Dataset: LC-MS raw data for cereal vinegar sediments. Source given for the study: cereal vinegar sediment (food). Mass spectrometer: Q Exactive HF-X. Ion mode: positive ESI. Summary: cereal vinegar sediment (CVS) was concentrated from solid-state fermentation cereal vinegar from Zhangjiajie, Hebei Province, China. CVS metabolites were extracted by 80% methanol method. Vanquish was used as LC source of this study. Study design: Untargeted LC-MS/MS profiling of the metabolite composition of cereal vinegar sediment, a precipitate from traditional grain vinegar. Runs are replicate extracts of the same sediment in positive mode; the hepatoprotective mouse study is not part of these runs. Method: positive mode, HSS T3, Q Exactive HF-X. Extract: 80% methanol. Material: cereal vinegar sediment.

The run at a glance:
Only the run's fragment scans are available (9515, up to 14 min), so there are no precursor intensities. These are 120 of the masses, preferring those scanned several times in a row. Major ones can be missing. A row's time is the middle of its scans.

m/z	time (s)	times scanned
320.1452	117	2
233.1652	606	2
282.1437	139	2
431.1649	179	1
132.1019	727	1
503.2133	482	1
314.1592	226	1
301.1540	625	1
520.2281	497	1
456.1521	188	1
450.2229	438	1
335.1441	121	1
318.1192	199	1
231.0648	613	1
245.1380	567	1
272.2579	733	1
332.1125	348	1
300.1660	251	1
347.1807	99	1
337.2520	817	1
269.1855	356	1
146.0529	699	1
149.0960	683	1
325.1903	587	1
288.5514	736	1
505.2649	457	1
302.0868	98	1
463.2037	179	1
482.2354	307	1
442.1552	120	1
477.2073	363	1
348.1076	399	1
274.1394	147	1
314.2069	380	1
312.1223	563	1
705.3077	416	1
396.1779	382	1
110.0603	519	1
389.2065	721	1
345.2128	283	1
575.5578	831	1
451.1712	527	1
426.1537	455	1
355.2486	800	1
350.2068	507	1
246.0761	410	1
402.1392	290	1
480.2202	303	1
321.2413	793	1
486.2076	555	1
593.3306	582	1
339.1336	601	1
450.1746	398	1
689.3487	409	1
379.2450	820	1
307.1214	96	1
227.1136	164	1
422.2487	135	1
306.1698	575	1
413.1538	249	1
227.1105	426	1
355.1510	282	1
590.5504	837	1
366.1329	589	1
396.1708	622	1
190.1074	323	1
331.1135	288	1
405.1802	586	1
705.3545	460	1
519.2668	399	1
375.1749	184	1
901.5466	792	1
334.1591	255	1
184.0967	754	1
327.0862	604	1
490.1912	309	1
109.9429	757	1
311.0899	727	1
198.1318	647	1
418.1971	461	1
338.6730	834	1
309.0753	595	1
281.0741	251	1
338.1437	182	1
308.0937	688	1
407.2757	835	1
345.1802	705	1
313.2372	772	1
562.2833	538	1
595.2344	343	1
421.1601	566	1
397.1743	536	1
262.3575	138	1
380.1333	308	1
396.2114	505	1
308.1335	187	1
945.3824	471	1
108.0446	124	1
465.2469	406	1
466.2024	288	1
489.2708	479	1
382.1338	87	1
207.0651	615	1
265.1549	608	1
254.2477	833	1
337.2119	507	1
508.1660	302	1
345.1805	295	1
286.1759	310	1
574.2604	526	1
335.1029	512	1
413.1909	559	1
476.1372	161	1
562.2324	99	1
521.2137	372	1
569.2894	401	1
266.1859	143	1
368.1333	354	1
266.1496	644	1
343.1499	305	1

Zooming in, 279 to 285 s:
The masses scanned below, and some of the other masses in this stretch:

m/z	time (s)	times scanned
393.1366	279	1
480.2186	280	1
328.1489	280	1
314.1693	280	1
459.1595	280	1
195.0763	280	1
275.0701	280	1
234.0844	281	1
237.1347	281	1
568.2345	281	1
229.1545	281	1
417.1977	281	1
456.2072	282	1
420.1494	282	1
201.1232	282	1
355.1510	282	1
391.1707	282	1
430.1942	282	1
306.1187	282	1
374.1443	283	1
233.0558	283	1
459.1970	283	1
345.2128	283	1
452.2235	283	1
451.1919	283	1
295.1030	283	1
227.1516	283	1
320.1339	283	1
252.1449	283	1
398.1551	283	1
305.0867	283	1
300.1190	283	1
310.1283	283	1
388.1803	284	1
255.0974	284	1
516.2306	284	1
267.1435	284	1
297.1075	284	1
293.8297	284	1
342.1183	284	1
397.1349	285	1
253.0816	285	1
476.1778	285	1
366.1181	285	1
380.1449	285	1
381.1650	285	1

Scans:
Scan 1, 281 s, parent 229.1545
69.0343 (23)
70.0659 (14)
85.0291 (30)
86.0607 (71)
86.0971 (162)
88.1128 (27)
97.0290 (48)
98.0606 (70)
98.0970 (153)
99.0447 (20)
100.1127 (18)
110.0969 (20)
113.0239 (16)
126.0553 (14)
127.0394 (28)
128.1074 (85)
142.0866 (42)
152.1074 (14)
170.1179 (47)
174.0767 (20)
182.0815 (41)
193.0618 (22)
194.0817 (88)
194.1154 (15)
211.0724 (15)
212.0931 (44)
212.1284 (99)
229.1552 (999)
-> Tentative composition C11H21N2O3+.
Peak formulas, by exact mass:
  69.0343 C4H5O+
  70.0659 C4H8N+
  85.0291 C4H5O2+
  86.0607 C4H8NO+
  86.0971 C5H12N+
  88.1128 C5H14N+
  97.0290 C5H5O2+
  98.0606 C5H8NO+
  98.0970 C6H12N+
  99.0447 C5H7O2+
  100.1127 C6H14N+
  110.0969 C7H12N+
  113.0239 C5H5O3+
  126.0553 C6H8NO2+
  127.0394 C6H7O3+
  128.1074 C7H14NO+
  142.0866 C7H12NO2+ (loss of C4H9NO)
  152.1074 C9H14NO+ (loss of C2H7NO2)
  170.1179 C9H16NO2+ (loss of C2H5NO)
  212.1284 C11H18NO3+ (loss of NH3)
  229.1552 precursor

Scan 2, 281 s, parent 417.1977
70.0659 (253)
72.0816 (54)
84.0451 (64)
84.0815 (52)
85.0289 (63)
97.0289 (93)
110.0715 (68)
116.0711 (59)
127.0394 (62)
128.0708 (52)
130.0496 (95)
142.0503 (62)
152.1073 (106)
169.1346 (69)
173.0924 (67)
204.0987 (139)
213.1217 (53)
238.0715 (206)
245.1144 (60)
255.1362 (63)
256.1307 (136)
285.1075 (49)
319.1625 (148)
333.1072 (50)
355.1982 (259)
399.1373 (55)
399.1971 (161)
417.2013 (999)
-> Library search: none. No confident formula. Small ions: 173.0924 C7H13N2O3+, 169.1346 C9H17N2O+, 152.1073 C9H14NO+, 142.0503 C6H8NO3+, 128.0708 C6H10NO2+, 127.0394 C6H7O3+, 116.0711 C5H10NO2+, 110.0715 C5H8N3+, 97.0289 C5H5O2+, 85.0289 C4H5O2+, 84.0815 C5H10N+, 84.0451 C4H6NO+, 72.0816 C4H10N+, 70.0659 C4H8N+. Often a marker: 110.0715 (histidine immonium), 84.0815 (lysine or pipecolate immonium), 84.0451 (glutamate or glutamine fragment); isomers are possible.

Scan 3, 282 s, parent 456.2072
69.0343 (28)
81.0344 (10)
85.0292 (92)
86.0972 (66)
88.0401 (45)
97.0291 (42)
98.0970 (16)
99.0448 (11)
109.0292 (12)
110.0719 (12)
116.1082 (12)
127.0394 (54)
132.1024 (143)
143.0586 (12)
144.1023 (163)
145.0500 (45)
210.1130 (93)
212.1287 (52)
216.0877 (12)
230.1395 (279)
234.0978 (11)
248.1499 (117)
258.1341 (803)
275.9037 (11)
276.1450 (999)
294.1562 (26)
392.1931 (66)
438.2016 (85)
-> Ion C18H34NO12+, likely [M+H]+ of C18H33NO12; structure open.
Chance of each structure for C18H33NO12 [M+H]+:
  23% CC(C)CC(NCC1(O)OCC(O)C(OC2OC(CO)C(O)C(O)C2O)C1O)C(=O)O
  13% CC(C)CC(NCC1(O)OC(CO)C(OC2OC(CO)C(O)C(O)C2O)C1O)C(=O)O
  64% none of these
Peak formulas, by exact mass:
  85.0292 C4H5O2+
  86.0972 C5H12N+
  88.0401 C3H6NO2+
  97.0291 C5H5O2+
  127.0394 C6H7O3+
  132.1024 C6H14NO2+
  144.1023 C7H14NO2+
  145.0500 C6H9O4+
  210.1130 C11H16NO3+
  212.1287 C11H18NO3+
  230.1395 C11H20NO4+
  248.1499 C11H22NO5+
  258.1341 C12H20NO5+
  276.1450 C12H22NO6+
  392.1931 C17H30NO9+ (loss of CH2O2 + H2O)

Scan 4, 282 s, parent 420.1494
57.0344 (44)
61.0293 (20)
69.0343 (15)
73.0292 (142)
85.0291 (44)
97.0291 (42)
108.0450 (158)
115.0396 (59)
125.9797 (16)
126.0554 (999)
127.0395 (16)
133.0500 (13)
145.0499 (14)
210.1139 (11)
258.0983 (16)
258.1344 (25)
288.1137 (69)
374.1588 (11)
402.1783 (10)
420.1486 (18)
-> Level 3: related to the [M+H]+ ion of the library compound, Cc1occc(=O)c1OC1OC(COC2OCC(O)(CO)C2O)C(O)C(O)C1O, with +HN -O (-0.9840 Da). That gives C17H25NO11 ([M+H]+). Probably O replaced by NH (such as acid to amide); the site is not known. The formula is firmer than the structure.
Peak formulas, by exact mass:
  57.0344 C3H5O+
  69.0343 C4H5O+
  85.0291 C4H5O2+
  97.0291 C5H5O2+
  108.0450 C6H6NO+
  115.0396 C5H7O3+
  126.0554 C6H8NO2+
  127.0395 C6H7O3+
  133.0500 C5H9O4+
  145.0499 C6H9O4+
  420.1486 precursor

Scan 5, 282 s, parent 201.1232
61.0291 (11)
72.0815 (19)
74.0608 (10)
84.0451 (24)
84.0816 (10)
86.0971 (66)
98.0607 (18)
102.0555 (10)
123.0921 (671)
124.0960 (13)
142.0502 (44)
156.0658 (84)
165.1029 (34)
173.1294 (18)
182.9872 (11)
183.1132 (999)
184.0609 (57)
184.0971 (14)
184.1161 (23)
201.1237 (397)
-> Ion formula C9H17N2O3+; adduct and structure open.
Peak formulas, by exact mass:
  86.0971 C5H12N+
  123.0921 C7H11N2+ (loss of C2H6O3)
  142.0502 C6H8NO3+ (loss of C3H9N)
  156.0658 C7H10NO3+ (loss of C2H7N)
  183.1132 C9H15N2O2+ (loss of H2O)
  201.1237 precursor

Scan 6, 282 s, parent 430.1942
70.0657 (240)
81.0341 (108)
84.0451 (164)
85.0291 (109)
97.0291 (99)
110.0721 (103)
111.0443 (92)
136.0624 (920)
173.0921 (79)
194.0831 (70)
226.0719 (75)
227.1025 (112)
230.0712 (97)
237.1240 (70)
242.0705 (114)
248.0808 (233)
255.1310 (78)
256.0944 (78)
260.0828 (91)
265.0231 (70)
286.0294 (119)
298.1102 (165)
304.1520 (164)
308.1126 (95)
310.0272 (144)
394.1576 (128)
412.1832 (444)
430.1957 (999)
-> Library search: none. No confident formula. Small ions: 136.0624 C5H6N5+, 111.0443 C6H7O2+, 110.0721 C5H8N3+, 97.0291 C5H5O2+, 85.0291 C4H5O2+, 84.0451 C4H6NO+, 81.0341 C5H5O+, 70.0657 C4H8N+. Often a marker: 136.0624 (protonated adenine), 84.0451 (glutamate or glutamine fragment), 70.0657 (proline immonium); isomers are possible.

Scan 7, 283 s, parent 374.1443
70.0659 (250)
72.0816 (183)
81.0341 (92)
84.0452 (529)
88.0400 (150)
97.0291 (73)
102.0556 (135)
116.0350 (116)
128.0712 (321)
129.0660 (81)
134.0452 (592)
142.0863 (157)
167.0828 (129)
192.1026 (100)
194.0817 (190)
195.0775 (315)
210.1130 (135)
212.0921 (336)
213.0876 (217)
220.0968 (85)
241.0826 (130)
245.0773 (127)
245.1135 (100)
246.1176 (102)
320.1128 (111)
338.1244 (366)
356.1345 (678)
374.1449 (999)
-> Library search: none. No confident formula. Neutral losses: H2O to 356.1345, 2 H2O to 338.1244, C6H10O5 to 212.0921, C6H12O6 to 194.0817. Small ions: 167.0828 C8H11N2O2+, 129.0660 C5H9N2O2+, 128.0712 C6H10NO2+, 116.0350 C4H6NO3+, 102.0556 C4H8NO2+, 97.0291 C5H5O2+, 88.0400 C3H6NO2+, 84.0452 C4H6NO+, 81.0341 C5H5O+, 72.0816 C4H10N+, 70.0659 C4H8N+. Often a marker: 84.0452 (glutamate or glutamine fragment), 70.0659 (proline immonium); isomers are possible.

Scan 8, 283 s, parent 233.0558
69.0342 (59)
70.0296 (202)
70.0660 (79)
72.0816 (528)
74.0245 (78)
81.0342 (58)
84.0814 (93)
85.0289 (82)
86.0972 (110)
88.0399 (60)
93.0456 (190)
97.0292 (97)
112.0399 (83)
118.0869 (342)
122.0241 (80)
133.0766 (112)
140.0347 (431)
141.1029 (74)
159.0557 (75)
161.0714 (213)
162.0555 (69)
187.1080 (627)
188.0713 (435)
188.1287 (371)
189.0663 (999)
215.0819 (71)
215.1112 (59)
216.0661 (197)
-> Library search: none. No confident formula. Neutral losses: CO2 to 189.0663. Small ions: 140.0347 C6H6NO3+, 133.0766 C8H9N2+, 112.0399 C5H6NO2+, 97.0292 C5H5O2+, 93.0456 C5H5N2+, 88.0399 C3H6NO2+, 85.0289 C4H5O2+, 81.0342 C5H5O+, 74.0245 C2H4NO2+, 70.0660 C4H8N+, 70.0296 C3H4NO+, 69.0342 C4H5O+.

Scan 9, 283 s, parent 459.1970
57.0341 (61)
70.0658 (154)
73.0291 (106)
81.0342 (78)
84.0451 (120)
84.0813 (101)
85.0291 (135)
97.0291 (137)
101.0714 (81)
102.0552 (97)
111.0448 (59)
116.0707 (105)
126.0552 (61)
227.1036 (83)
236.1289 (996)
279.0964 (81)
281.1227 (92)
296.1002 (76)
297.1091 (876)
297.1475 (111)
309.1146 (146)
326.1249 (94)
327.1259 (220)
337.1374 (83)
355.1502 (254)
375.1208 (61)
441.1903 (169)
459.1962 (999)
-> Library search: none. Formula candidates: C20H31N2O10+ 0.72. If right, neutral C20H30N2O10, [M+H]+. Assuming C20H31N2O10+: assigned ions: 441.1903 C20H29N2O9+, 375.1208 C18H19N2O7+, 355.1502 C16H23N2O7+, 326.1249 C15H20NO7+, 309.1146 C19H17O4+, 297.1091 C13H17N2O6+, 236.1289 C13H18NO3+, 227.1036 C10H15N2O4+, 126.0552 C6H8NO2+, 116.0707 C5H10NO2+, 111.0448 C6H7O2+, 102.0552 C4H8NO2+, 101.0714 C4H9N2O+, 97.0291 C5H5O2+, 85.0291 C4H5O2+, 84.0813 C5H10N+, 84.0451 C4H6NO+, 81.0342 C5H5O+, 73.0291 C3H5O2+, 70.0658 C4H8N+, 57.0341 C3H5O+.

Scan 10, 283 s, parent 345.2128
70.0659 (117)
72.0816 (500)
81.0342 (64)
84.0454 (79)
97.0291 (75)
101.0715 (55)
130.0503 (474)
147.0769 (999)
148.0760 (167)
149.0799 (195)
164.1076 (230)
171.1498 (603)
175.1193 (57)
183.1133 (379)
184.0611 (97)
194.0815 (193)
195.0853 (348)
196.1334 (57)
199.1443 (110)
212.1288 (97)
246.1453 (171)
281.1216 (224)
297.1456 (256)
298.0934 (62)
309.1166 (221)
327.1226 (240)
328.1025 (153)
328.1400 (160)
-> Tentative composition C15H29N4O5+. Another ion of the same compound would help confirm this.
Peak formulas, by exact mass:
  70.0659 C4H8N+
  72.0816 C4H10N+
  81.0342 C5H5O+
  84.0454 C4H6NO+
  97.0291 C5H5O2+
  101.0715 C4H9N2O+
  130.0503 C5H8NO3+
  147.0769 C5H11N2O3+
  148.0760 C9H10NO+
  164.1076 C10H14NO+
  171.1498 C9H19N2O+
  175.1193 C6H15N4O2+
  183.1133 C9H15N2O2+
  184.0611 C8H10NO4+
  196.1334 C11H18NO2+
  199.1443 C10H19N2O2+
  212.1288 C11H18NO3+
  246.1453 C10H20N3O4+ (loss of C5H9NO)

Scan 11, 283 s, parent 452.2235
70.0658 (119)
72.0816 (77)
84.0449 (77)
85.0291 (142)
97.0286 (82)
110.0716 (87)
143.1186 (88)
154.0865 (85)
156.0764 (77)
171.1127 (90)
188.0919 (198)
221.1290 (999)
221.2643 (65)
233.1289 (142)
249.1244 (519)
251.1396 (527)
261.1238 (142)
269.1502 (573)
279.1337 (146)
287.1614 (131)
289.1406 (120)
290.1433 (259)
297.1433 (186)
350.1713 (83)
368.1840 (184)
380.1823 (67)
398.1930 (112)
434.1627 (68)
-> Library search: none. No confident formula. Neutral losses: 3 H2O to 398.1930. Small ions: 143.1186 C7H15N2O+, 110.0716 C5H8N3+, 97.0286 C5H5O2+, 85.0291 C4H5O2+, 84.0449 C4H6NO+, 72.0816 C4H10N+, 70.0658 C4H8N+.

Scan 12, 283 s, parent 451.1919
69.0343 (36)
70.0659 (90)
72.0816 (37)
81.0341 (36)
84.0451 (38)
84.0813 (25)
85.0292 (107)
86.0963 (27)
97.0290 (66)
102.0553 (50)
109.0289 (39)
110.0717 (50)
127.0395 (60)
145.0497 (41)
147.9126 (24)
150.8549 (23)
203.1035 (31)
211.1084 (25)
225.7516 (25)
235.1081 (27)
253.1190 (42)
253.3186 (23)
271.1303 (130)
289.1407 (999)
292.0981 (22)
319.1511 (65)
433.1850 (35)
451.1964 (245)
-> Tentative composition C18H31N2O11+.
Chance of each structure for C18H30N2O11 [M+H]+:
  7% COC1=C(N)CC(O)(COC2OC(CO)C(O)C(O)C2O)CC1=NC(C(=O)O)C(C)O
  7% COC1=C(N)CC(O)(COC2C(CO)OC(O)C(O)C2O)CC1=NC(C(=O)O)C(C)O
  86% none of these
Peak formulas, by exact mass:
  70.0659 C4H8N+
  85.0292 C4H5O2+
  97.0290 C5H5O2+
  102.0553 C4H8NO2+
  127.0395 C6H7O3+
  145.0497 C6H9O4+
  253.1190 C12H17N2O4+
  271.1303 C12H19N2O5+
  289.1407 C12H21N2O6+
  319.1511 C13H23N2O7+
  451.1964 precursor

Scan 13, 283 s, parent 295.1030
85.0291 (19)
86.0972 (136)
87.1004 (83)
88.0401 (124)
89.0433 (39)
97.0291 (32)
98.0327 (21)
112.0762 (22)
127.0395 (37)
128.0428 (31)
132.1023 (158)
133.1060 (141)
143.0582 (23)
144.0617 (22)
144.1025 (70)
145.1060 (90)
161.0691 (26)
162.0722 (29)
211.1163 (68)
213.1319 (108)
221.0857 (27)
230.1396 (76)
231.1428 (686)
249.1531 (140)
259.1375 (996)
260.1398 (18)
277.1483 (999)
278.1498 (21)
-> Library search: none. No confident formula. Small ions: 144.1025 C7H14NO2+, 132.1023 C6H14NO2+, 88.0401 C3H6NO2+, 86.0972 C5H12N+.

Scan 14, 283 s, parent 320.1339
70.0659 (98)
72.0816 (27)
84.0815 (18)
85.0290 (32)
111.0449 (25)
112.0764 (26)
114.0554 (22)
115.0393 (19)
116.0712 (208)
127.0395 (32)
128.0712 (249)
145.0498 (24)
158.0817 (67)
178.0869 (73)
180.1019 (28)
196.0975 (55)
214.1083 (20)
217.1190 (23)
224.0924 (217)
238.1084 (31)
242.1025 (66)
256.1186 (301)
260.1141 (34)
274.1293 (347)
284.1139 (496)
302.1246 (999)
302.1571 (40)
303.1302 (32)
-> Ion formula C13H22NO8+; adduct and structure open. Likely class: Carboxylic acids and derivatives.
Peak formulas, by exact mass:
  70.0659 C4H8N+
  116.0712 C5H10NO2+
  128.0712 C6H10NO2+
  158.0817 C7H12NO3+
  178.0869 C10H12NO2+
  196.0975 C10H14NO3+
  224.0924 C11H14NO4+
  242.1025 C11H16NO5+ (loss of C2H6O3)
  256.1186 C12H18NO5+ (loss of CH2O2 + H2O)
  274.1293 C12H20NO6+ (loss of CH2O2)
  284.1139 C13H18NO6+ (loss of 2 H2O)
  302.1246 C13H20NO7+ (loss of H2O)

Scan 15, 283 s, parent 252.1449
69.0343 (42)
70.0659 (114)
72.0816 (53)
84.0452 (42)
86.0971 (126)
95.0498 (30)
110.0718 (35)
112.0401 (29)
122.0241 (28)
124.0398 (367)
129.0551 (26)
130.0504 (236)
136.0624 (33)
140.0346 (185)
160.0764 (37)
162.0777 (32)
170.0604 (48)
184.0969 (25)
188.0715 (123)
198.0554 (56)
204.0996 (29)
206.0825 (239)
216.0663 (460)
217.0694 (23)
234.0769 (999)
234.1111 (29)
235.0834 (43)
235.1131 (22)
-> Tentative composition C10H22NO6+. Another ion of the same compound would help confirm this.

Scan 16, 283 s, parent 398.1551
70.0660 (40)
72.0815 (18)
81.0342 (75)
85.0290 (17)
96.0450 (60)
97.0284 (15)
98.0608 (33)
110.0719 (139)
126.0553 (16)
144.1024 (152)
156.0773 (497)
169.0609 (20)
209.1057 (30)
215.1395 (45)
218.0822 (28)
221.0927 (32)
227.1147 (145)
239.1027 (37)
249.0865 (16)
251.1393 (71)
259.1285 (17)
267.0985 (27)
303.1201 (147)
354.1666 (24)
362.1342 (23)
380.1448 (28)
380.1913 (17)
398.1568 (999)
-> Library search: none. Formula candidates: C17H24N3O8+ 0.87. If right, neutral C17H23N3O8, [M+H]+. Assuming C17H24N3O8+: fragments: 354.1666 C16H24N3O6+, 303.1201 C12H19N2O7+, 267.0985 C12H15N2O5+, 251.1393 C13H19N2O3+, 221.0927 C11H13N2O3+, 218.0822 C12H12NO3+, 215.1395 C10H19N2O3+, 156.0773 C6H10N3O2+, 144.1024 C7H14NO2+, 110.0719 C5H8N3+, 98.0608 C5H8NO+, 96.0450 C5H6NO+, 81.0342 C5H5O+, 70.0660 C4H8N+.

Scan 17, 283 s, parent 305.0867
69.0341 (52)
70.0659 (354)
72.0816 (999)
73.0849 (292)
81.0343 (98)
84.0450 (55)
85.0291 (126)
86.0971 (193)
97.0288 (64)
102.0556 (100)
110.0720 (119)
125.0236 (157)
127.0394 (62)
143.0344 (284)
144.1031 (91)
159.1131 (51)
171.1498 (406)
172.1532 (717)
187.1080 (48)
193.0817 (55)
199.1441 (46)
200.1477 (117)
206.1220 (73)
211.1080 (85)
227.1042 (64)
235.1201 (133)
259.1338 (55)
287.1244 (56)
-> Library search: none. No confident formula. Neutral losses: C6H10O5 to 143.0344, C6H12O6 to 125.0236. Small ions: 143.0344 C6H7O4+, 127.0394 C6H7O3+, 125.0236 C6H5O3+, 110.0720 C5H8N3+, 102.0556 C4H8NO2+, 97.0288 C5H5O2+, 86.0971 C5H12N+, 85.0291 C4H5O2+, 84.0450 C4H6NO+, 81.0343 C5H5O+, 72.0816 C4H10N+, 70.0659 C4H8N+, 69.0341 C4H5O+. Often a marker: 86.0971 (leucine or isoleucine immonium), 70.0659 (proline immonium); isomers are possible.

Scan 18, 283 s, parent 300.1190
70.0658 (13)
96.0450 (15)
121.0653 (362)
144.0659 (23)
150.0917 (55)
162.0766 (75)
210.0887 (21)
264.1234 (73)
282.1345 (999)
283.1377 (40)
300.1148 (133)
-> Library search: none. No confident formula. Small ions: 121.0653 C8H9O+.

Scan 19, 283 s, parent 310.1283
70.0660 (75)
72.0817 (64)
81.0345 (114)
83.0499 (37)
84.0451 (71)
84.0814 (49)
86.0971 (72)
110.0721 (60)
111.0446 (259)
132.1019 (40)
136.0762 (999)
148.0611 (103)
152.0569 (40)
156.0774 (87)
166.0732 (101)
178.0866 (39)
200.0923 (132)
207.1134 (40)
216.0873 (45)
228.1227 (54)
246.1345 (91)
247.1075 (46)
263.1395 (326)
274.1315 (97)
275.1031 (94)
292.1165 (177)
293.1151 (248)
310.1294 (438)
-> Ion formula C15H20NO6+; adduct and structure open.
Peak formulas, by exact mass:
  70.0660 C4H8N+
  72.0817 C4H10N+
  81.0345 C5H5O+
  84.0451 C4H6NO+
  84.0814 C5H10N+
  86.0971 C5H12N+
  111.0446 C6H7O2+
  136.0762 C8H10NO+
  148.0611 C5H10NO4+
  200.0923 C9H14NO4+
  216.0873 C9H14NO5+ (loss of C6H6O)
  310.1294 precursor

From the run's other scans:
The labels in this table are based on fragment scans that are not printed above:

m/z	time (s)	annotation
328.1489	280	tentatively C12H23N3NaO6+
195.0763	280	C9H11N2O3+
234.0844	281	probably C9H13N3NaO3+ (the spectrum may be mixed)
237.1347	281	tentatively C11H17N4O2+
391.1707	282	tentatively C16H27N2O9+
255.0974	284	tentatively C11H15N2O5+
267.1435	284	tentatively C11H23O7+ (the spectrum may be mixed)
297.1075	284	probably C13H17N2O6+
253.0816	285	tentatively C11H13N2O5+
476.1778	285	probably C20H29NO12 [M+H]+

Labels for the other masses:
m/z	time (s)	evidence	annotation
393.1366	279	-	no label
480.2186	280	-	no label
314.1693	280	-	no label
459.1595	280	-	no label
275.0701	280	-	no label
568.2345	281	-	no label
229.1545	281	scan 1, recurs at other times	tentatively C11H21N2O3+ (perhaps background, or a peak's tail)
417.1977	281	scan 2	no label
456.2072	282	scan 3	probably C18H33NO12 [M+H]+
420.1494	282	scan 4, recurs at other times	probably C17H25NO11 [M+H]+ (perhaps background, or a peak's tail)
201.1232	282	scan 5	C9H17N2O3+
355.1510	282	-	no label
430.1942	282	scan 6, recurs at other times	no label (perhaps background, or a peak's tail)
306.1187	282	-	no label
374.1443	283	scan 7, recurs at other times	no label (perhaps background, or a peak's tail)
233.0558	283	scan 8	no label
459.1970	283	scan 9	no label
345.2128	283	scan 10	tentatively C15H29N4O5+
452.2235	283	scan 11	no label
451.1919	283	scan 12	tentatively C18H31N2O11+
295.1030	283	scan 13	no label
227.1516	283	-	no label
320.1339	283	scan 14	C13H22NO8+
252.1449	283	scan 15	tentatively C10H22NO6+
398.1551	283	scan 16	no label
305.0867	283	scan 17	no label
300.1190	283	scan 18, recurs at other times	no label (perhaps background, or a peak's tail)
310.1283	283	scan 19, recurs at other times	C15H20NO6+ (perhaps background, or a peak's tail)
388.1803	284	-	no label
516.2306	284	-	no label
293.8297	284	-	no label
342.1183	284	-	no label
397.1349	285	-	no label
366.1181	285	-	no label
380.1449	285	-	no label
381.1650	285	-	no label